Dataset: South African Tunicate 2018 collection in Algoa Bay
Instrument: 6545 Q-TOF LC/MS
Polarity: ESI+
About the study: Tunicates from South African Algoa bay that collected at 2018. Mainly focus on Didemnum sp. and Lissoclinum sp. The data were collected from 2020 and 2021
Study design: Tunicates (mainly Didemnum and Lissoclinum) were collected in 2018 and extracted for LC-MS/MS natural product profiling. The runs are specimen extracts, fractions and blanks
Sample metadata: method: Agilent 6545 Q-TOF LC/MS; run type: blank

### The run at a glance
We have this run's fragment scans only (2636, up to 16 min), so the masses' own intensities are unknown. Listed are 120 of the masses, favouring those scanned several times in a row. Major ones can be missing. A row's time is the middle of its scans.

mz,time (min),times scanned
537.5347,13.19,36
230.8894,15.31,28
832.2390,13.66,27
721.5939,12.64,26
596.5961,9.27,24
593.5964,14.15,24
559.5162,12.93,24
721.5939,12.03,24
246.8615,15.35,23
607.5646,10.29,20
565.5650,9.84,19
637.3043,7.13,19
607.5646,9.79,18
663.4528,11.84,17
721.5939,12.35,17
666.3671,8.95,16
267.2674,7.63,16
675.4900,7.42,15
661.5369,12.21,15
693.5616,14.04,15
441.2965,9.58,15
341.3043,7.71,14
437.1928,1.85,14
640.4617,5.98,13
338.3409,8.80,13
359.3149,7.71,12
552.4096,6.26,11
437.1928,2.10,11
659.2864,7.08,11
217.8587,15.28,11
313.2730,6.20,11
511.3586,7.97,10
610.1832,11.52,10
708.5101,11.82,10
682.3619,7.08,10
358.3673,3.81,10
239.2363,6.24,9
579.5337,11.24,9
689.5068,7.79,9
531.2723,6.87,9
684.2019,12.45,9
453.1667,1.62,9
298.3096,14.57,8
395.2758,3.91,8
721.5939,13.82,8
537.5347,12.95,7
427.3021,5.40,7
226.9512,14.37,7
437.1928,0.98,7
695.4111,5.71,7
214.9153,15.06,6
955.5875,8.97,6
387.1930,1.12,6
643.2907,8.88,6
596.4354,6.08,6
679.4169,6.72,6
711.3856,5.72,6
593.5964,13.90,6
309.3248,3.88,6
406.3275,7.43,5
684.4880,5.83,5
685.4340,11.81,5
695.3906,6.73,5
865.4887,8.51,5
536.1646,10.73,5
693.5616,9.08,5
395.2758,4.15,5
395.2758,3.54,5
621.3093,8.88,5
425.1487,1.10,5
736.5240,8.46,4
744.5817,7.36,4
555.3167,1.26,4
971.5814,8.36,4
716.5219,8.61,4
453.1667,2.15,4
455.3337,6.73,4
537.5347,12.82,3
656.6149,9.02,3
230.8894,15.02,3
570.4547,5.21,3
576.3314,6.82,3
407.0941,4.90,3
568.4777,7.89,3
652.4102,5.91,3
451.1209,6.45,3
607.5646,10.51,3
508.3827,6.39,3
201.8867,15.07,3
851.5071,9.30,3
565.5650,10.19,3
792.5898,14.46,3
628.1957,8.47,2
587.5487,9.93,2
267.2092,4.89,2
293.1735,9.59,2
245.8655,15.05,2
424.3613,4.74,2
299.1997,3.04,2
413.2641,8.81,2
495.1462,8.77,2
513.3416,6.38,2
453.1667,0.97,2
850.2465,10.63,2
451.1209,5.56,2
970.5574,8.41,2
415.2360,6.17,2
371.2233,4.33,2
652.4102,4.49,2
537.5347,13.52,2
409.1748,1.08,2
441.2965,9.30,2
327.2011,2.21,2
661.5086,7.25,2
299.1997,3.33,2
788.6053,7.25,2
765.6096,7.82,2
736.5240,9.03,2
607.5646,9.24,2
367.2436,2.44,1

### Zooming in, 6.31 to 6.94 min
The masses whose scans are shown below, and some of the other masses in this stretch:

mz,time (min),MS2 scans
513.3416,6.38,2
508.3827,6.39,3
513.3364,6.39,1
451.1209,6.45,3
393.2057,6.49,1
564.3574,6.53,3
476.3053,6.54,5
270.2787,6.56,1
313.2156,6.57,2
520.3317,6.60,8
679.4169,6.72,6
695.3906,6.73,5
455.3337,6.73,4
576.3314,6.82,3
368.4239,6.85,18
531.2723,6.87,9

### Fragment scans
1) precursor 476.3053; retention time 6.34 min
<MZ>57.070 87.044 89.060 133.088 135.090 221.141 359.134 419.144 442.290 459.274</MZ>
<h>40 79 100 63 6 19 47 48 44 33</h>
Tentative composition C20H46NO11+. Confidence 0.69.
Assigned peaks:
- 221.141: C13H19NO2+•
- 89.060: C4H9O2+
- 87.044: C4H7O2+
- 57.070: C4H9+

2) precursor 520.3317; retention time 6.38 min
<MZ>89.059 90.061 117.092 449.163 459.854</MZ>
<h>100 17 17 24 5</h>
Tentatively undecaethylene glycol, OCCOCCOCCOCCOCCOCCOCCOCCOCCOCCOCCO (C22H46O12, [M+NH4]+). Confidence 0.65.
Assigned peaks:
- 89.059: C4H9O2+
Structure candidates for C22H46O12 [M+NH4]+, most likely first:
- 65% undecaethylene glycol, OCCOCCOCCOCCOCCOCCOCCOCCOCCOCCOCCO
- 4% CCOC(O)COCCOCCOCCOCCOCCOCCOCCOCCOCCO
- 31% none of these

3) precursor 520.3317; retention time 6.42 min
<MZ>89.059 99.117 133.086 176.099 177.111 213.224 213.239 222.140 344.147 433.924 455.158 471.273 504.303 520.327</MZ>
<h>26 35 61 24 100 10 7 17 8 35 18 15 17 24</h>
Tentative composition C22H50NO12+.

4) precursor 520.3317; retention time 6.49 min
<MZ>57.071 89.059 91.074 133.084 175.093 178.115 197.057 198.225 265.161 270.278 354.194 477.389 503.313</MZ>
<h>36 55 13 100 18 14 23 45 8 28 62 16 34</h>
Composition C22H50NO12+; not identified further.

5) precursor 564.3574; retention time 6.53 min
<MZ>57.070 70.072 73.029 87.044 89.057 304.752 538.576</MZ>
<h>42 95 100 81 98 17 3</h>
[M+NH4]+ of C24H50O13, probably dodecaethylene glycol, OCCOCCOCCOCCOCCOCCOCCOCCOCCOCCOCCOCCO. Confidence 0.75.
Assigned peaks:
- 87.044: C4H7O2+
- 73.029: C3H5O2+
- 57.070: C4H9+
Structure candidates for C24H50O13 [M+NH4]+, most likely first:
- 75% dodecaethylene glycol, OCCOCCOCCOCCOCCOCCOCCOCCOCCOCCOCCOCCO
- 25% none of these

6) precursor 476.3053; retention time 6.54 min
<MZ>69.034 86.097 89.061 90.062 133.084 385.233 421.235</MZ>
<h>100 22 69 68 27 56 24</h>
Tentative composition C20H46NO11+.

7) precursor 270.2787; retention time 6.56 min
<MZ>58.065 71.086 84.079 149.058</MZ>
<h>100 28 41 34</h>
Composition C17H36NO+; not identified further. May be an in-source fragment. Confidence 0.96.
Assigned peaks:
- 71.086: C5H11+
- 58.065: C3H8N+

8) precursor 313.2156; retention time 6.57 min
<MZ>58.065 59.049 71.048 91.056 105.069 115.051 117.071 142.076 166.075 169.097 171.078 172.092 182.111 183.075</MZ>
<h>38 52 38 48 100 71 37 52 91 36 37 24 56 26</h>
Tentative composition C21H29O2+. Much of the strong signal is not assigned to this ion.

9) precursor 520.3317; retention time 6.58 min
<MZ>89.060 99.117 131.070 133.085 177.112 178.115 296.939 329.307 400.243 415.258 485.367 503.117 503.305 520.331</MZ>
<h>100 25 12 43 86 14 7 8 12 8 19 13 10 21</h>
[M+NH4]+ of C22H46O12: undecaethylene glycol, OCCOCCOCCOCCOCCOCCOCCOCCOCCOCCOCCO, or an isomer much like it. Confidence 0.92. Class: Organooxygen compounds.
Assigned peaks:
- 520.331: C22H50NO12+ (precursor)
- 503.305: C22H47O12+
- 400.243: C21H36O7+•
- 177.112: C8H17O4+
- 131.070: C6H11O3+
- 99.117: C7H15+
- 89.060: C4H9O2+
Structure candidates for C22H46O12 [M+NH4]+, most likely first:
- 45% undecaethylene glycol, OCCOCCOCCOCCOCCOCCOCCOCCOCCOCCOCCO
- 55% none of these

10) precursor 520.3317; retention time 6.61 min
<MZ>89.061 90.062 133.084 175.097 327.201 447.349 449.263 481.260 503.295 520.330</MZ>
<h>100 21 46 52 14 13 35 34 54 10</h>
Tentative composition C22H50NO12+.

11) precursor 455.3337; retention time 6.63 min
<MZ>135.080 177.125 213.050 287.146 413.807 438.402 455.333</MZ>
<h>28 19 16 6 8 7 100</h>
Tentative composition C24H48NaO6+. Confidence 0.56.
Assigned peaks:
- 455.333: C24H48NaO6+ (precursor)
- 287.146: C12H24NaO6+
- 177.125: C10H18NaO+
- 135.080: C9H11O+

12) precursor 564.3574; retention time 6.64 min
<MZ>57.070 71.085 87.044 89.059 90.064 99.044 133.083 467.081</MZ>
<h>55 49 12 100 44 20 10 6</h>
[M+NH4]+ of C24H50O13, probably dodecaethylene glycol, OCCOCCOCCOCCOCCOCCOCCOCCOCCOCCOCCOCCO. Confidence 0.71.
Assigned peaks:
- 99.044: C5H7O2+
- 89.059: C4H9O2+ (*CCOCCO)
- 87.044: C4H7O2+
- 71.085: C5H11+
- 57.070: C4H9+
Structure candidates for C24H50O13 [M+NH4]+, most likely first:
- 71% dodecaethylene glycol, OCCOCCOCCOCCOCCOCCOCCOCCOCCOCCOCCOCCO
- 29% none of these

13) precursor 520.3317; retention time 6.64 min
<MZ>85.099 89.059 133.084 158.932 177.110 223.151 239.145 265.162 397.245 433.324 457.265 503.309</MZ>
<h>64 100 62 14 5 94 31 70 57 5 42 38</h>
[M+NH4]+ of C22H46O12, probably undecaethylene glycol, OCCOCCOCCOCCOCCOCCOCCOCCOCCOCCOCCO. Much of the strong signal is not assigned to this ion.

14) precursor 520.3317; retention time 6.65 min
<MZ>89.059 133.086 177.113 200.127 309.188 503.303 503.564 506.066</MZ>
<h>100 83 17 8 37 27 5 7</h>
[M+NH4]+ of C22H46O12: undecaethylene glycol, OCCOCCOCCOCCOCCOCCOCCOCCOCCOCCOCCO, or an isomer much like it. Confidence 0.93. Class: Organooxygen compounds.
Assigned peaks:
- 503.303: C22H47O12+
- 177.113: C8H17O4+
- 133.086: C6H13O3+
- 89.059: C4H9O2+
Structure candidates for C22H46O12 [M+NH4]+, most likely first:
- 46% undecaethylene glycol, OCCOCCOCCOCCOCCOCCOCCOCCOCCOCCOCCO
- 54% none of these

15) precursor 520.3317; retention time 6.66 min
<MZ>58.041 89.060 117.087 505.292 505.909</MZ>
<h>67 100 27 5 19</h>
[M+NH4]+ of C22H46O12, probably undecaethylene glycol, OCCOCCOCCOCCOCCOCCOCCOCCOCCOCCOCCO. Confidence 0.90. Class: Organooxygen compounds. This scan alone may not settle the call.
Assigned peaks:
- 89.060: C4H9O2+ (*CCOCCO)
Structure candidates for C22H46O12 [M+NH4]+, most likely first:
- 90% undecaethylene glycol, OCCOCCOCCOCCOCCOCCOCCOCCOCCOCCOCCO
- 10% none of these

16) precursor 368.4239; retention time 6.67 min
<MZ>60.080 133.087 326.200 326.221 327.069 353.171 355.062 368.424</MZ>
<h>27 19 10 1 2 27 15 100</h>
Composition C25H54N+; not identified further. This scan alone may not settle the call.

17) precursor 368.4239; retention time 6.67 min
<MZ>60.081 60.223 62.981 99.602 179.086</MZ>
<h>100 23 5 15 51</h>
[M]+ of C25H54N; probably docosyl(trimethyl)azanium, CCCCCCCCCCCCCCCCCCCCCC[N+](C)(C)C or a near isomer. Confidence 0.72. Class: Organonitrogen compounds. This scan alone may not settle the call.
Assigned peaks:
- 60.081: C3H10N+

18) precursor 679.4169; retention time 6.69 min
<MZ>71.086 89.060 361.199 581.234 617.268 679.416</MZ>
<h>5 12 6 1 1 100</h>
Tentatively CC(C)(C)c1cc(CCC(=O)OCC(CO)(CO)COC(=O)CCc2cc(C(C)(C)C)c(O)c(C(C)(C)C)c2)cc(C(C)(C)C)c1O (C39H60O8, [M+Na]+). This ion alone may not settle the call. Confidence 0.62.
Assigned peaks:
- 679.416: C39H60NaO8+ (precursor)
- 361.199: C19H30NaO5+
- 71.086: C5H11+

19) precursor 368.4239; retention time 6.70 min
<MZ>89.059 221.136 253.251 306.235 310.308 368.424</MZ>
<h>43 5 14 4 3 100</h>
Composition C25H54N+; not identified further. This scan alone may not settle the call.

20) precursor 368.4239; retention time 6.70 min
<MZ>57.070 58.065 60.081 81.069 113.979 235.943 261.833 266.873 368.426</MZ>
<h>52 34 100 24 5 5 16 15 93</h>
C25H54N+; most likely C25H54N as [M]+. No structure assigned. Confidence 0.73. Class: Organonitrogen compounds.
Assigned peaks:
- 368.426: C25H54N+ (precursor)
- 60.081: C3H10N+
- 58.065: C3H8N+
- 57.070: C4H9+
Structure candidates for C25H54N [M]+, most likely first:
- 44% docosyl(trimethyl)azanium, CCCCCCCCCCCCCCCCCCCCCC[N+](C)(C)C
- 56% none of these

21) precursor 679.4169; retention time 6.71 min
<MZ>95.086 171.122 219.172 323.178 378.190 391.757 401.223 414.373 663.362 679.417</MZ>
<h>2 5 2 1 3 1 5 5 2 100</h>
Tentative composition C39H60NaO8+. This ion alone may not settle the call.

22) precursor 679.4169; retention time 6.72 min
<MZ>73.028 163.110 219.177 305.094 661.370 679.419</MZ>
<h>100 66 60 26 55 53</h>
C39H60NaO8+; most likely C39H60O8 as [M+Na]+. No structure assigned. This ion alone may not settle the call. Confidence 0.71.
Assigned peaks:
- 679.419: C39H60NaO8+ (precursor)
- 163.110: C9H16NaO+
- 73.028: C3H5O2+

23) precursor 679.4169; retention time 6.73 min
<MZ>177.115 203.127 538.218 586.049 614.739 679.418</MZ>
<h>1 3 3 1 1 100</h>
Tentative composition C39H60NaO8+. This ion alone may not settle the call.

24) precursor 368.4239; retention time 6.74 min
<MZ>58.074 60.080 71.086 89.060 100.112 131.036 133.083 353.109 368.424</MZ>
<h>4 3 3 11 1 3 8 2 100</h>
Composition C25H54N+; not identified further. This scan alone may not settle the call.

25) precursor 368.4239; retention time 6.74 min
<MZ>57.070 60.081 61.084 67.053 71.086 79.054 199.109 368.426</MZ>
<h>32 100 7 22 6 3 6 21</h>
C25H54N+; most likely C25H54N as [M]+. No structure assigned. Confidence 0.92. Class: Organonitrogen compounds.
Assigned peaks:
- 368.426: C25H54N+ (precursor)
- 71.086: C5H11+
- 60.081: C3H10N+
- 57.070: C4H9+
Structure candidates for C25H54N [M]+, most likely first:
- 62% docosyl(trimethyl)azanium, CCCCCCCCCCCCCCCCCCCCCC[N+](C)(C)C
- 38% none of these

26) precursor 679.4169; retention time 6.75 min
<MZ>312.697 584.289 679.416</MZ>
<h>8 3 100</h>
Tentative composition C39H60NaO8+. This ion alone may not settle the call.

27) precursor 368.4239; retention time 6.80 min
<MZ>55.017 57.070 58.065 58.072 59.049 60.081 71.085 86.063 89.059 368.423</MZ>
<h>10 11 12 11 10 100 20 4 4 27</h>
C25H54N+; most likely C25H54N as [M]+. No structure assigned. Confidence 0.93. Class: Organonitrogen compounds.
Assigned peaks:
- 368.423: C25H54N+ (precursor)
- 71.085: C5H11+
- 60.081: C3H10N+
- 58.065: C3H8N+
- 57.070: C4H9+
Structure candidates for C25H54N [M]+, most likely first:
- 62% docosyl(trimethyl)azanium, CCCCCCCCCCCCCCCCCCCCCC[N+](C)(C)C
- 38% none of these

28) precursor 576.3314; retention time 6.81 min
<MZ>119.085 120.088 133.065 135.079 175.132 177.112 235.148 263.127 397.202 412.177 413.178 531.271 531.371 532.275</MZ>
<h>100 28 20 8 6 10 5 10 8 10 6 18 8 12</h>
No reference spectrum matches. Formula: undetermined. Mass differences fit C2H7N to 531.271. By mass alone: 119.085 C9H11+.

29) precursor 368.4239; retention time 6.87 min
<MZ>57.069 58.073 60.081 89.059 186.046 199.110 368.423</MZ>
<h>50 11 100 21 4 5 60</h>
C25H54N+; most likely C25H54N as [M]+. No structure assigned. Confidence 0.91. Class: Organonitrogen compounds.
Assigned peaks:
- 368.423: C25H54N+ (precursor)
- 60.081: C3H10N+
- 57.069: C4H9+
Structure candidates for C25H54N [M]+, most likely first:
- 61% docosyl(trimethyl)azanium, CCCCCCCCCCCCCCCCCCCCCC[N+](C)(C)C
- 39% none of these

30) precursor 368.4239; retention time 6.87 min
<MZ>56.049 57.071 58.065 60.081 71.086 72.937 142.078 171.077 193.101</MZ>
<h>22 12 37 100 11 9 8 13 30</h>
C25H54N+; most likely C25H54N as [M]+. No structure assigned. Confidence 0.90. Class: Organonitrogen compounds.
Assigned peaks:
- 71.086: C5H11+
- 60.081: C3H10N+
- 58.065: C3H8N+
Structure candidates for C25H54N [M]+, most likely first:
- 61% docosyl(trimethyl)azanium, CCCCCCCCCCCCCCCCCCCCCC[N+](C)(C)C
- 39% none of these

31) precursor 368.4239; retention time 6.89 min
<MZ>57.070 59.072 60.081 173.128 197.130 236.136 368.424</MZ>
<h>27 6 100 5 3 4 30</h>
C25H54N+; most likely C25H54N as [M]+. No structure assigned. Confidence 0.93. Class: Organonitrogen compounds.
Assigned peaks:
- 368.424: C25H54N+ (precursor)
- 60.081: C3H10N+
- 57.070: C4H9+
Structure candidates for C25H54N [M]+, most likely first:
- 63% docosyl(trimethyl)azanium, CCCCCCCCCCCCCCCCCCCCCC[N+](C)(C)C
- 37% none of these

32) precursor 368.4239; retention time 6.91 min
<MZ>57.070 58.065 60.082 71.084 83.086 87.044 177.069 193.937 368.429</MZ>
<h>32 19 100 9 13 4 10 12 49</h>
C25H54N+; most likely C25H54N as [M]+. No structure assigned. Confidence 0.93. Class: Organonitrogen compounds.
Assigned peaks:
- 368.429: C25H54N+ (precursor)
- 83.086: C6H11+
- 60.082: C3H10N+
- 58.065: C3H8N+
- 57.070: C4H9+
Structure candidates for C25H54N [M]+, most likely first:
- 62% docosyl(trimethyl)azanium, CCCCCCCCCCCCCCCCCCCCCC[N+](C)(C)C
- 38% none of these

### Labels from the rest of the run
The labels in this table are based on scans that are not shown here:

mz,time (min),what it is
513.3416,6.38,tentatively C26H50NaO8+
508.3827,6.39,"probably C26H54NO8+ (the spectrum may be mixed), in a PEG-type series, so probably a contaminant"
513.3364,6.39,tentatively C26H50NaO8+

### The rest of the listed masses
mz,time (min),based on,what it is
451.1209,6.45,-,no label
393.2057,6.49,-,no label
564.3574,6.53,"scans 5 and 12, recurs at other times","likely dodecaethylene glycol, C24H50O13 [M+NH4]+, usually a lab contaminant (perhaps background, or a peak's tail)"
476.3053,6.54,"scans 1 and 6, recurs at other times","tentatively C20H46NO11+ (perhaps background, or a peak's tail)"
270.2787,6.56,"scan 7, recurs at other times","C17H36NO+ (perhaps background, or a peak's tail)"
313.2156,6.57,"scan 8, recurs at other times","tentatively C21H29O2+ (the spectrum may be mixed) (perhaps background, or a peak's tail)"
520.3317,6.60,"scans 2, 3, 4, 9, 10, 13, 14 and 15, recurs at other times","undecaethylene glycol or an isomer, C22H46O12 [M+NH4]+, usually a lab contaminant (perhaps background, or a peak's tail)"
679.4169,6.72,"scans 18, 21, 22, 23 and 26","tentatively CC(C)(C)c1cc(CCC(=O)OCC(CO)(CO)COC(=O)CCc2cc(C(C)(C)C)c(O)c(C(C)(C)C)c2)cc(C(C)(C)C)c1O, C39H60O8 [M+Na]+, usually a lab contaminant"
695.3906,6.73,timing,"probably [M+K]+ of the molecule that gives 679.4169 (C39H60O8), usually a lab contaminant"
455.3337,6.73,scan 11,tentatively C24H48NaO6+
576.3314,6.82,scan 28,no label
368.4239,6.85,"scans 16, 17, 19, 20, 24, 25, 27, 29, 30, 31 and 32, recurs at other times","likely docosyl(trimethyl)azanium or an isomer, C25H54N [M]+, usually a lab contaminant (perhaps background, or a peak's tail)"
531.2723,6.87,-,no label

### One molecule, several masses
- At 6.72 min, 2 masses probably come from one molecule, tentatively CC(C)(C)c1cc(CCC(=O)OCC(CO)(CO)COC(=O)CCc2cc(C(C)(C)C)c(O)c(C(C)(C)C)c2)cc(C(C)(C)C)c1O (C39H60O8), usually a lab contaminant: 679.4169 [M+Na]+ and 695.3906 [M+K]+.